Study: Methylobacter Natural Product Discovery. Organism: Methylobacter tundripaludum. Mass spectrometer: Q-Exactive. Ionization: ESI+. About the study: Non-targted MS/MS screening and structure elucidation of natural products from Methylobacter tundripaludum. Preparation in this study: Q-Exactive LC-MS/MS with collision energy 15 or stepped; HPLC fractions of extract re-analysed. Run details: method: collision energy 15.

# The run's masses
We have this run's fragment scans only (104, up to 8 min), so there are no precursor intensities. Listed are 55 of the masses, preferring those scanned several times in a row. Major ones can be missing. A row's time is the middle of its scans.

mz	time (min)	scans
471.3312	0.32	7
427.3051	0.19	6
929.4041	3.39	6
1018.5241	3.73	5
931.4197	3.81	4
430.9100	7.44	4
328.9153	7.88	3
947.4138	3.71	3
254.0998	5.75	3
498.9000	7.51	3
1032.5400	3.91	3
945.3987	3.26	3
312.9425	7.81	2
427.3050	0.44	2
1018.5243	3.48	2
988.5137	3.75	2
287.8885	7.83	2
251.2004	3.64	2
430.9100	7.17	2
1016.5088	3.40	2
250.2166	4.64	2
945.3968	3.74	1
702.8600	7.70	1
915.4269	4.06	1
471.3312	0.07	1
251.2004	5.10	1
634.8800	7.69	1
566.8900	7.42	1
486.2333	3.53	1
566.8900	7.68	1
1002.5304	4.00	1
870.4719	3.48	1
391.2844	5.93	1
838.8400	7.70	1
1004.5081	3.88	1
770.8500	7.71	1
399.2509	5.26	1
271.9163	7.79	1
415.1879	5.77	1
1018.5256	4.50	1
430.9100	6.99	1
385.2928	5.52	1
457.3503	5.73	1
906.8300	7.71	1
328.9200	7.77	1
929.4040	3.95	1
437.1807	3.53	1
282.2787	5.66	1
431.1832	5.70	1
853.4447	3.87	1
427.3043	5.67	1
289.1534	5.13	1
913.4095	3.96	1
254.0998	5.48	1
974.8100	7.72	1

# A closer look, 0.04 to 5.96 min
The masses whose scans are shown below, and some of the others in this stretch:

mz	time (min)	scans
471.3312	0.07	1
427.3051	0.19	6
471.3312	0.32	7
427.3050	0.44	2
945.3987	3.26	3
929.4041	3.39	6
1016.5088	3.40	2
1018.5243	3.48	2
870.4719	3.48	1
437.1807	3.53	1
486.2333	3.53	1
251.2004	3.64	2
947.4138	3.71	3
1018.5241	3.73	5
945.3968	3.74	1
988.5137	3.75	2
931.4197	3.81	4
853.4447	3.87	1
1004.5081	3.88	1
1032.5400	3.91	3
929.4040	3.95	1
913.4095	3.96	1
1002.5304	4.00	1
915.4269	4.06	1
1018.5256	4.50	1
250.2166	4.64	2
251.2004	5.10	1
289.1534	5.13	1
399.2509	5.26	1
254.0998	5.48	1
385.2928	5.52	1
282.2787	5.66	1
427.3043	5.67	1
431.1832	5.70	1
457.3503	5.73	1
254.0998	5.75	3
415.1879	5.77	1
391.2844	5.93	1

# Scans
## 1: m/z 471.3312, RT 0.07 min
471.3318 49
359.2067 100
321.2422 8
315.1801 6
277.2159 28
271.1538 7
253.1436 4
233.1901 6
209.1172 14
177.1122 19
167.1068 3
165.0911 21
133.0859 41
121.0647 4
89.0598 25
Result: [M+H]+ of C26H46O7; best candidate, uncertain: CC(C)(C)CC(C)(C)c1ccc(OCCOCCOCCOCCOCCOCCO)cc1. Estimated probability 0.69. Class: Benzene and substituted derivatives.
Ranked candidates for C26H46O7 [M+H]+: CC(C)(C)CC(C)(C)c1ccc(OCCOCCOCCOCCOCCOCCO)cc1: 69%; other: 31%
Peak assignments: m/z 471.3318 precursor; m/z 359.2067 C18H31O7+; m/z 321.2422 C20H33O3+; m/z 315.1801 C16H27O6+; m/z 277.2159 C18H29O2+; m/z 271.1538 C14H23O5+; m/z 233.1901 C16H25O+; m/z 209.1172 C12H17O3+; m/z 165.0911 C10H13O2+; m/z 121.0647 C8H9O+

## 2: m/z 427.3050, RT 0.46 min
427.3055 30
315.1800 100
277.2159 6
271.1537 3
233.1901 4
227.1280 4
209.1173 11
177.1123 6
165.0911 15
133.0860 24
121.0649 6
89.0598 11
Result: Likely CC(C)(C)CC(C)(C)c1ccc(OCCOCCOCCOCCOCCO)cc1 (C24H42O6, [M+H]+). Estimated probability 0.71. Class: Benzene and substituted derivatives.
Ranked candidates for C24H42O6 [M+H]+: CC(C)(C)CC(C)(C)c1ccc(OCCOCCOCCOCCOCCO)cc1: 71%; other: 29%
Peak assignments: m/z 427.3055 precursor; m/z 315.1800 C16H27O6+ (*c1ccc(OCCOCCOCCOCCOCCO)cc1); m/z 277.2159 C18H29O2+ (*CCOCCOc1ccc(C(C)(C)CC(C)(C)C)cc1); m/z 227.1280 C12H19O4+; m/z 209.1173 C12H17O3+; m/z 165.0911 C10H13O2+; m/z 121.0649 C8H9O+

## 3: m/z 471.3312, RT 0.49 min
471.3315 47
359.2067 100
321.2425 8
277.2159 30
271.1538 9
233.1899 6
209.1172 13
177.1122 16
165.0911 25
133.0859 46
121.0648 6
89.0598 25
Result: [M+H]+ of C26H46O7; best candidate, uncertain: CC(C)(C)CC(C)(C)c1ccc(OCCOCCOCCOCCOCCOCCO)cc1. Estimated probability 0.68. Class: Benzene and substituted derivatives.
Ranked candidates for C26H46O7 [M+H]+: CC(C)(C)CC(C)(C)c1ccc(OCCOCCOCCOCCOCCOCCO)cc1: 68%; other: 32%
Peak assignments: m/z 471.3315 precursor; m/z 359.2067 C18H31O7+; m/z 321.2425 C20H33O3+; m/z 277.2159 C18H29O2+; m/z 271.1538 C14H23O5+; m/z 233.1899 C16H25O+; m/z 209.1172 C12H17O3+; m/z 165.0911 C10H13O2+; m/z 121.0648 C8H9O+

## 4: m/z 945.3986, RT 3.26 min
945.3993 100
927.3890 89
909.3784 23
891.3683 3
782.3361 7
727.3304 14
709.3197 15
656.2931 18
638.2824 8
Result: Neutral losses: H2O to 927.3890, 2 H2O to 909.3784.

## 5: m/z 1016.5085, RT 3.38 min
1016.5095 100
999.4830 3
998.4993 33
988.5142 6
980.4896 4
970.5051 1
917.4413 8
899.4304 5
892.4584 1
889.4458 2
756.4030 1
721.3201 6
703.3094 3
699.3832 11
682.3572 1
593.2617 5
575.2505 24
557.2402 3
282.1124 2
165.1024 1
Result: Neutral losses: H2O to 998.4993, CO to 988.5142, 2 H2O to 980.4896.

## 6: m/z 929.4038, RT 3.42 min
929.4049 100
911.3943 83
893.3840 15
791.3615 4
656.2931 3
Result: Ion C46H57N8O13+, likely [M+H]+ of C46H56N8O13; structure open. A better scan would help confirm this. Estimated probability 0.74.
Peak assignments: m/z 929.4049 precursor; m/z 911.3943 C46H55N8O12+; m/z 893.3840 C46H53N8O11+

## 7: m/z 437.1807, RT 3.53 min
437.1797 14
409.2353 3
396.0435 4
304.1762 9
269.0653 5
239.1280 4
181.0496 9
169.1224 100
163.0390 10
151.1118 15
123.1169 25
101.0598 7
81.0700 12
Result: Ion formula probably C22H29O9+. Estimated probability 0.53.
Peak assignments: m/z 437.1797 precursor; m/z 269.0653 C12H13O7+; m/z 181.0496 C9H9O4+; m/z 169.1224 C10H17O2+; m/z 163.0390 C9H7O3+; m/z 151.1118 C10H15O+; m/z 123.1169 C9H15+; m/z 101.0598 C5H9O2+; m/z 81.0700 C6H9+

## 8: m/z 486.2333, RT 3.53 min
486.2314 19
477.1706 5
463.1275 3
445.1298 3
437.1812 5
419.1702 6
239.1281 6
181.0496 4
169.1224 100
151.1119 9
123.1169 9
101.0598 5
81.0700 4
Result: Ion C23H36NO10+, likely [M+NH4]+ of C23H32O10; structure open. Estimated probability 0.77.
Peak assignments: m/z 486.2314 precursor; m/z 437.1812 C22H29O9+; m/z 419.1702 C22H27O8+; m/z 239.1281 C13H19O4+; m/z 169.1224 C10H17O2+; m/z 151.1119 C10H15O+; m/z 123.1169 C9H15+; m/z 101.0598 C5H9O2+; m/z 81.0700 C6H9+

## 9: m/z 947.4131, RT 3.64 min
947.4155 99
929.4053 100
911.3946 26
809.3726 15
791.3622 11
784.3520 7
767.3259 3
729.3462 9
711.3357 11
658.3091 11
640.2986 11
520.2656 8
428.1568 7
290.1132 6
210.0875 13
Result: Ion formula probably C46H59N8O14+. Estimated probability 0.82.
Peak assignments: m/z 947.4155 precursor; m/z 929.4053 C46H57N8O13+; m/z 911.3946 C46H55N8O12+; m/z 290.1132 C14H16N3O4+; m/z 210.0875 C9H12N3O3+

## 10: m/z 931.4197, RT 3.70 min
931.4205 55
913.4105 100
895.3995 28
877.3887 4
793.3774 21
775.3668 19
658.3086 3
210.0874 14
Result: Ion C46H59N8O13+, likely [M+H]+ of C46H58N8O13; structure open. A better scan would help confirm this. Estimated probability 0.70.
Peak assignments: m/z 931.4205 precursor; m/z 913.4105 C46H57N8O12+; m/z 895.3995 C46H55N8O11+; m/z 877.3887 C46H53N8O10+; m/z 210.0874 C9H12N3O3+

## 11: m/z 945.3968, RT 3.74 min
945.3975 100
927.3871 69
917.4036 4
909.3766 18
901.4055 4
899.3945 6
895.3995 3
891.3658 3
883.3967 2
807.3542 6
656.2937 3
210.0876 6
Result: Neutral losses: H2O to 927.3871, 2 H2O to 909.3766.

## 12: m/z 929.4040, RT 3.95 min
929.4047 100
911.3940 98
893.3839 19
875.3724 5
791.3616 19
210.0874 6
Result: Ion C46H57N8O13+, likely [M+H]+ of C46H56N8O13; structure open. A better scan would help confirm this. Estimated probability 0.75.
Peak assignments: m/z 929.4047 precursor; m/z 911.3940 C46H55N8O12+; m/z 893.3839 C46H53N8O11+; m/z 875.3724 C46H51N8O10+; m/z 210.0874 C9H12N3O3+

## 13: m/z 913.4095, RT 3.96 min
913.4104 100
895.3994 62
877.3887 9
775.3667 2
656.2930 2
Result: Ion C46H57N8O12+, likely [M+H]+ of C46H56N8O12; structure open. A better scan would help confirm this. Estimated probability 0.72.
Peak assignments: m/z 913.4104 precursor; m/z 895.3994 C46H55N8O11+; m/z 877.3887 C46H53N8O10+

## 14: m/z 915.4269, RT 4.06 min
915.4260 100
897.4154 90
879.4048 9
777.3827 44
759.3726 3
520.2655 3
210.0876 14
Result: Ion C46H59N8O12+, likely [M+H]+ of C46H58N8O12; structure open. Estimated probability 0.75.
Ranked candidates for C46H58N8O12 [M+H]+: CC(C=Cc1ccccc1)=CC=CC(C)C(O)C(O)C1NC(=O)CC(O)CNC(=O)CNC(=O)C(Cc2c[nH]c3ccccc23)NC(=O)CN(C)C(=O)CC2(O)NC(=O)CC2NC(=O)C1O: 15%; other: 85%
Peak assignments: m/z 915.4260 precursor; m/z 897.4154 C46H57N8O11+; m/z 879.4048 C46H55N8O10+; m/z 210.0876 C9H12N3O3+

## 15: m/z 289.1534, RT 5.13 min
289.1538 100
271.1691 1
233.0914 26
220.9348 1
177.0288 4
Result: [M+Na]+ of C12H27O4P; a weak lead is Triisobutyl phosphate, CC(C)COP(=O)(OCC(C)C)OCC(C)C or something close to it. Estimated probability 0.52. Class: Organic phosphoric acids and derivatives. A better scan would help confirm this.
Ranked candidates for C12H27O4P [M+Na]+: Triisobutyl phosphate, CC(C)COP(=O)(OCC(C)C)OCC(C)C: 14%; Tributyl phosphate, CCCCOP(=O)(OCCCC)OCCCC: 10%; other: 76%
Peak assignments: m/z 289.1538 precursor; m/z 233.0914 C8H19NaO4P+; m/z 177.0288 C4H11NaO4P+

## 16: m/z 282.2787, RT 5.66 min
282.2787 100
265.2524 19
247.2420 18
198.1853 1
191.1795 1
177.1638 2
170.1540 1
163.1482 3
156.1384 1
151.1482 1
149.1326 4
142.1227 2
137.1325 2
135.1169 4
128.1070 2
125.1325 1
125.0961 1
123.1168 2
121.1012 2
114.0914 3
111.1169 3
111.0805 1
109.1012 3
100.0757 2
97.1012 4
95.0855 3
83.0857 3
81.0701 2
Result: Tentatively the lipid FA 18:1 amide (C18H35NO, [M+H]+). Estimated probability 0.55.
Peak assignments: m/z 282.2787 precursor; m/z 265.2524 C18H33O+; m/z 247.2420 C18H31+; m/z 198.1853 C12H24NO+; m/z 170.1540 C10H20NO+; m/z 156.1384 C9H18NO+; m/z 151.1482 C11H19+; m/z 149.1326 C11H17+; m/z 142.1227 C8H16NO+; m/z 137.1325 C10H17+; m/z 135.1169 C10H15+; m/z 128.1070 C7H14NO+; m/z 125.1325 C9H17+; m/z 125.0961 C8H13O+; m/z 123.1168 C9H15+; m/z 121.1012 C9H13+; m/z 114.0914 C6H12NO+; m/z 111.1169 C8H15+; m/z 111.0805 C7H11O+; m/z 109.1012 C8H13+; m/z 100.0757 C5H10NO+; m/z 97.1012 C7H13+; m/z 95.0855 C7H11+; m/z 83.0857 C6H11+; m/z 81.0701 C6H9+

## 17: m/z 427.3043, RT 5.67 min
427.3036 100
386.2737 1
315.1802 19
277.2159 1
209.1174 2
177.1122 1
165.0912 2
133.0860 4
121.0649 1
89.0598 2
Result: [M+H]+ of C24H42O6; a weak lead is CC(C)(C)CC(C)(C)c1ccc(OCCOCCOCCOCCOCCO)cc1 or something close to it. Estimated probability 0.52. Class: Benzene and substituted derivatives.
Ranked candidates for C24H42O6 [M+H]+: CC(C)(C)CC(C)(C)c1ccc(OCCOCCOCCOCCOCCO)cc1: 40%; CCCCCC(C)(C)c1ccc(OCCOCCOCCOCCOCCO)cc1: 7%; other: 53%
Peak assignments: m/z 427.3036 precursor; m/z 315.1802 C16H27O6+; m/z 277.2159 C18H29O2+; m/z 209.1174 C12H17O3+; m/z 165.0912 C10H13O2+; m/z 121.0649 C8H9O+

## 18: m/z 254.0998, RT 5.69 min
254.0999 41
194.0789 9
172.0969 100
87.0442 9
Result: [M+Na]+ of C10H17NO5; best candidate, uncertain: 2-[acetyl(2-acetyloxyethyl)amino]ethyl acetate, CC(=O)OCCN(CCOC(C)=O)C(C)=O. Estimated probability 0.64. Class: Carboxylic acids and derivatives.
Ranked candidates for C10H17NO5 [M+Na]+: 2-[acetyl(2-acetyloxyethyl)amino]ethyl acetate, CC(=O)OCCN(CCOC(C)=O)C(C)=O: 64%; other: 36%
Peak assignments: m/z 254.0999 precursor; m/z 194.0789 C8H13NNaO3+; m/z 172.0969 C8H14NO3+; m/z 87.0442 C4H7O2+

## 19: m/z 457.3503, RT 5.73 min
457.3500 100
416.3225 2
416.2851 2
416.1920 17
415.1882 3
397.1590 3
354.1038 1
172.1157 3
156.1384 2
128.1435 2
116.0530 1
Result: Small ions: 156.1384 C9H18NO+, 128.1435 C8H18N+.

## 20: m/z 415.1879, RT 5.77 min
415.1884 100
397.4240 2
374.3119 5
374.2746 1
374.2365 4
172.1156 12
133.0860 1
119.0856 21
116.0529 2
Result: Small ions: 133.0860 C6H13O3+, 119.0856 C9H11+.

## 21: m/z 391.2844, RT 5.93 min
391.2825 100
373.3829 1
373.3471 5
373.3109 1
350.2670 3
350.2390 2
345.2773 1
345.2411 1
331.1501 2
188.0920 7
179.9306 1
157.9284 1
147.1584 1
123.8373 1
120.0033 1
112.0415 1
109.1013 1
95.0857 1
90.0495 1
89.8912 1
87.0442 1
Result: Ion formula probably C24H39O4+.

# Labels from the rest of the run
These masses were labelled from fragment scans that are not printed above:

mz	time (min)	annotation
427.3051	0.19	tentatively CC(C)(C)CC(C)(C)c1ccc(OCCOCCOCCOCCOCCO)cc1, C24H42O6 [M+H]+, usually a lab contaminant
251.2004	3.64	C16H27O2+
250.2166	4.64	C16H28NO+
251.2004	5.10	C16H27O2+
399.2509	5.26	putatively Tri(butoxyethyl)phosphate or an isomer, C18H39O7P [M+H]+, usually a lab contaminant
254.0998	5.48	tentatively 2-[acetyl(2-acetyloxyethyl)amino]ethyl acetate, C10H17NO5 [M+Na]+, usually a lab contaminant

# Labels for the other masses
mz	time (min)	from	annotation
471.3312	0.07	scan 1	tentatively CC(C)(C)CC(C)(C)c1ccc(OCCOCCOCCOCCOCCOCCO)cc1, C26H46O7 [M+H]+, usually a lab contaminant
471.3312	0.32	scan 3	tentatively CC(C)(C)CC(C)(C)c1ccc(OCCOCCOCCOCCOCCOCCO)cc1, C26H46O7 [M+H]+, usually a lab contaminant
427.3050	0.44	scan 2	likely CC(C)(C)CC(C)(C)c1ccc(OCCOCCOCCOCCOCCO)cc1, C24H42O6 [M+H]+, usually a lab contaminant
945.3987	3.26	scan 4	unassigned
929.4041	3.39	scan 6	probably C46H56N8O13 [M+H]+
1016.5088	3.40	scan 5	unassigned
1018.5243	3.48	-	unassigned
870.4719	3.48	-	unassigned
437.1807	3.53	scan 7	tentatively C22H29O9+
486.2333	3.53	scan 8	probably C23H32O10 [M+NH4]+
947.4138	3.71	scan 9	tentatively C46H59N8O14+
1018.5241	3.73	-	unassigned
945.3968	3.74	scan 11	unassigned
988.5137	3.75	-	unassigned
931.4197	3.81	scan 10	probably C46H58N8O13 [M+H]+
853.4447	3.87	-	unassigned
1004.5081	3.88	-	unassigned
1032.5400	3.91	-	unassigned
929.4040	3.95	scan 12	probably C46H56N8O13 [M+H]+
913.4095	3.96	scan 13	probably C46H56N8O12 [M+H]+
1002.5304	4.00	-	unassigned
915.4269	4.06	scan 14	probably C46H58N8O12 [M+H]+
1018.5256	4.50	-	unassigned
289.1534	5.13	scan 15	tentatively Triisobutyl phosphate or an isomer, C12H27O4P [M+Na]+, usually a lab contaminant
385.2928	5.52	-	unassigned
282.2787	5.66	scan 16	tentatively FA 18:1 amide, C18H35NO [M+H]+, usually a lab contaminant
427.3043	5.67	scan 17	tentatively CC(C)(C)CC(C)(C)c1ccc(OCCOCCOCCOCCOCCO)cc1 or an isomer, C24H42O6 [M+H]+, usually a lab contaminant
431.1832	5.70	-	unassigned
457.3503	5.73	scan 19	unassigned
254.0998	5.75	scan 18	tentatively 2-[acetyl(2-acetyloxyethyl)amino]ethyl acetate, C10H17NO5 [M+Na]+, usually a lab contaminant
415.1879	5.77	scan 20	unassigned
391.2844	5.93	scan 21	tentatively C24H39O4+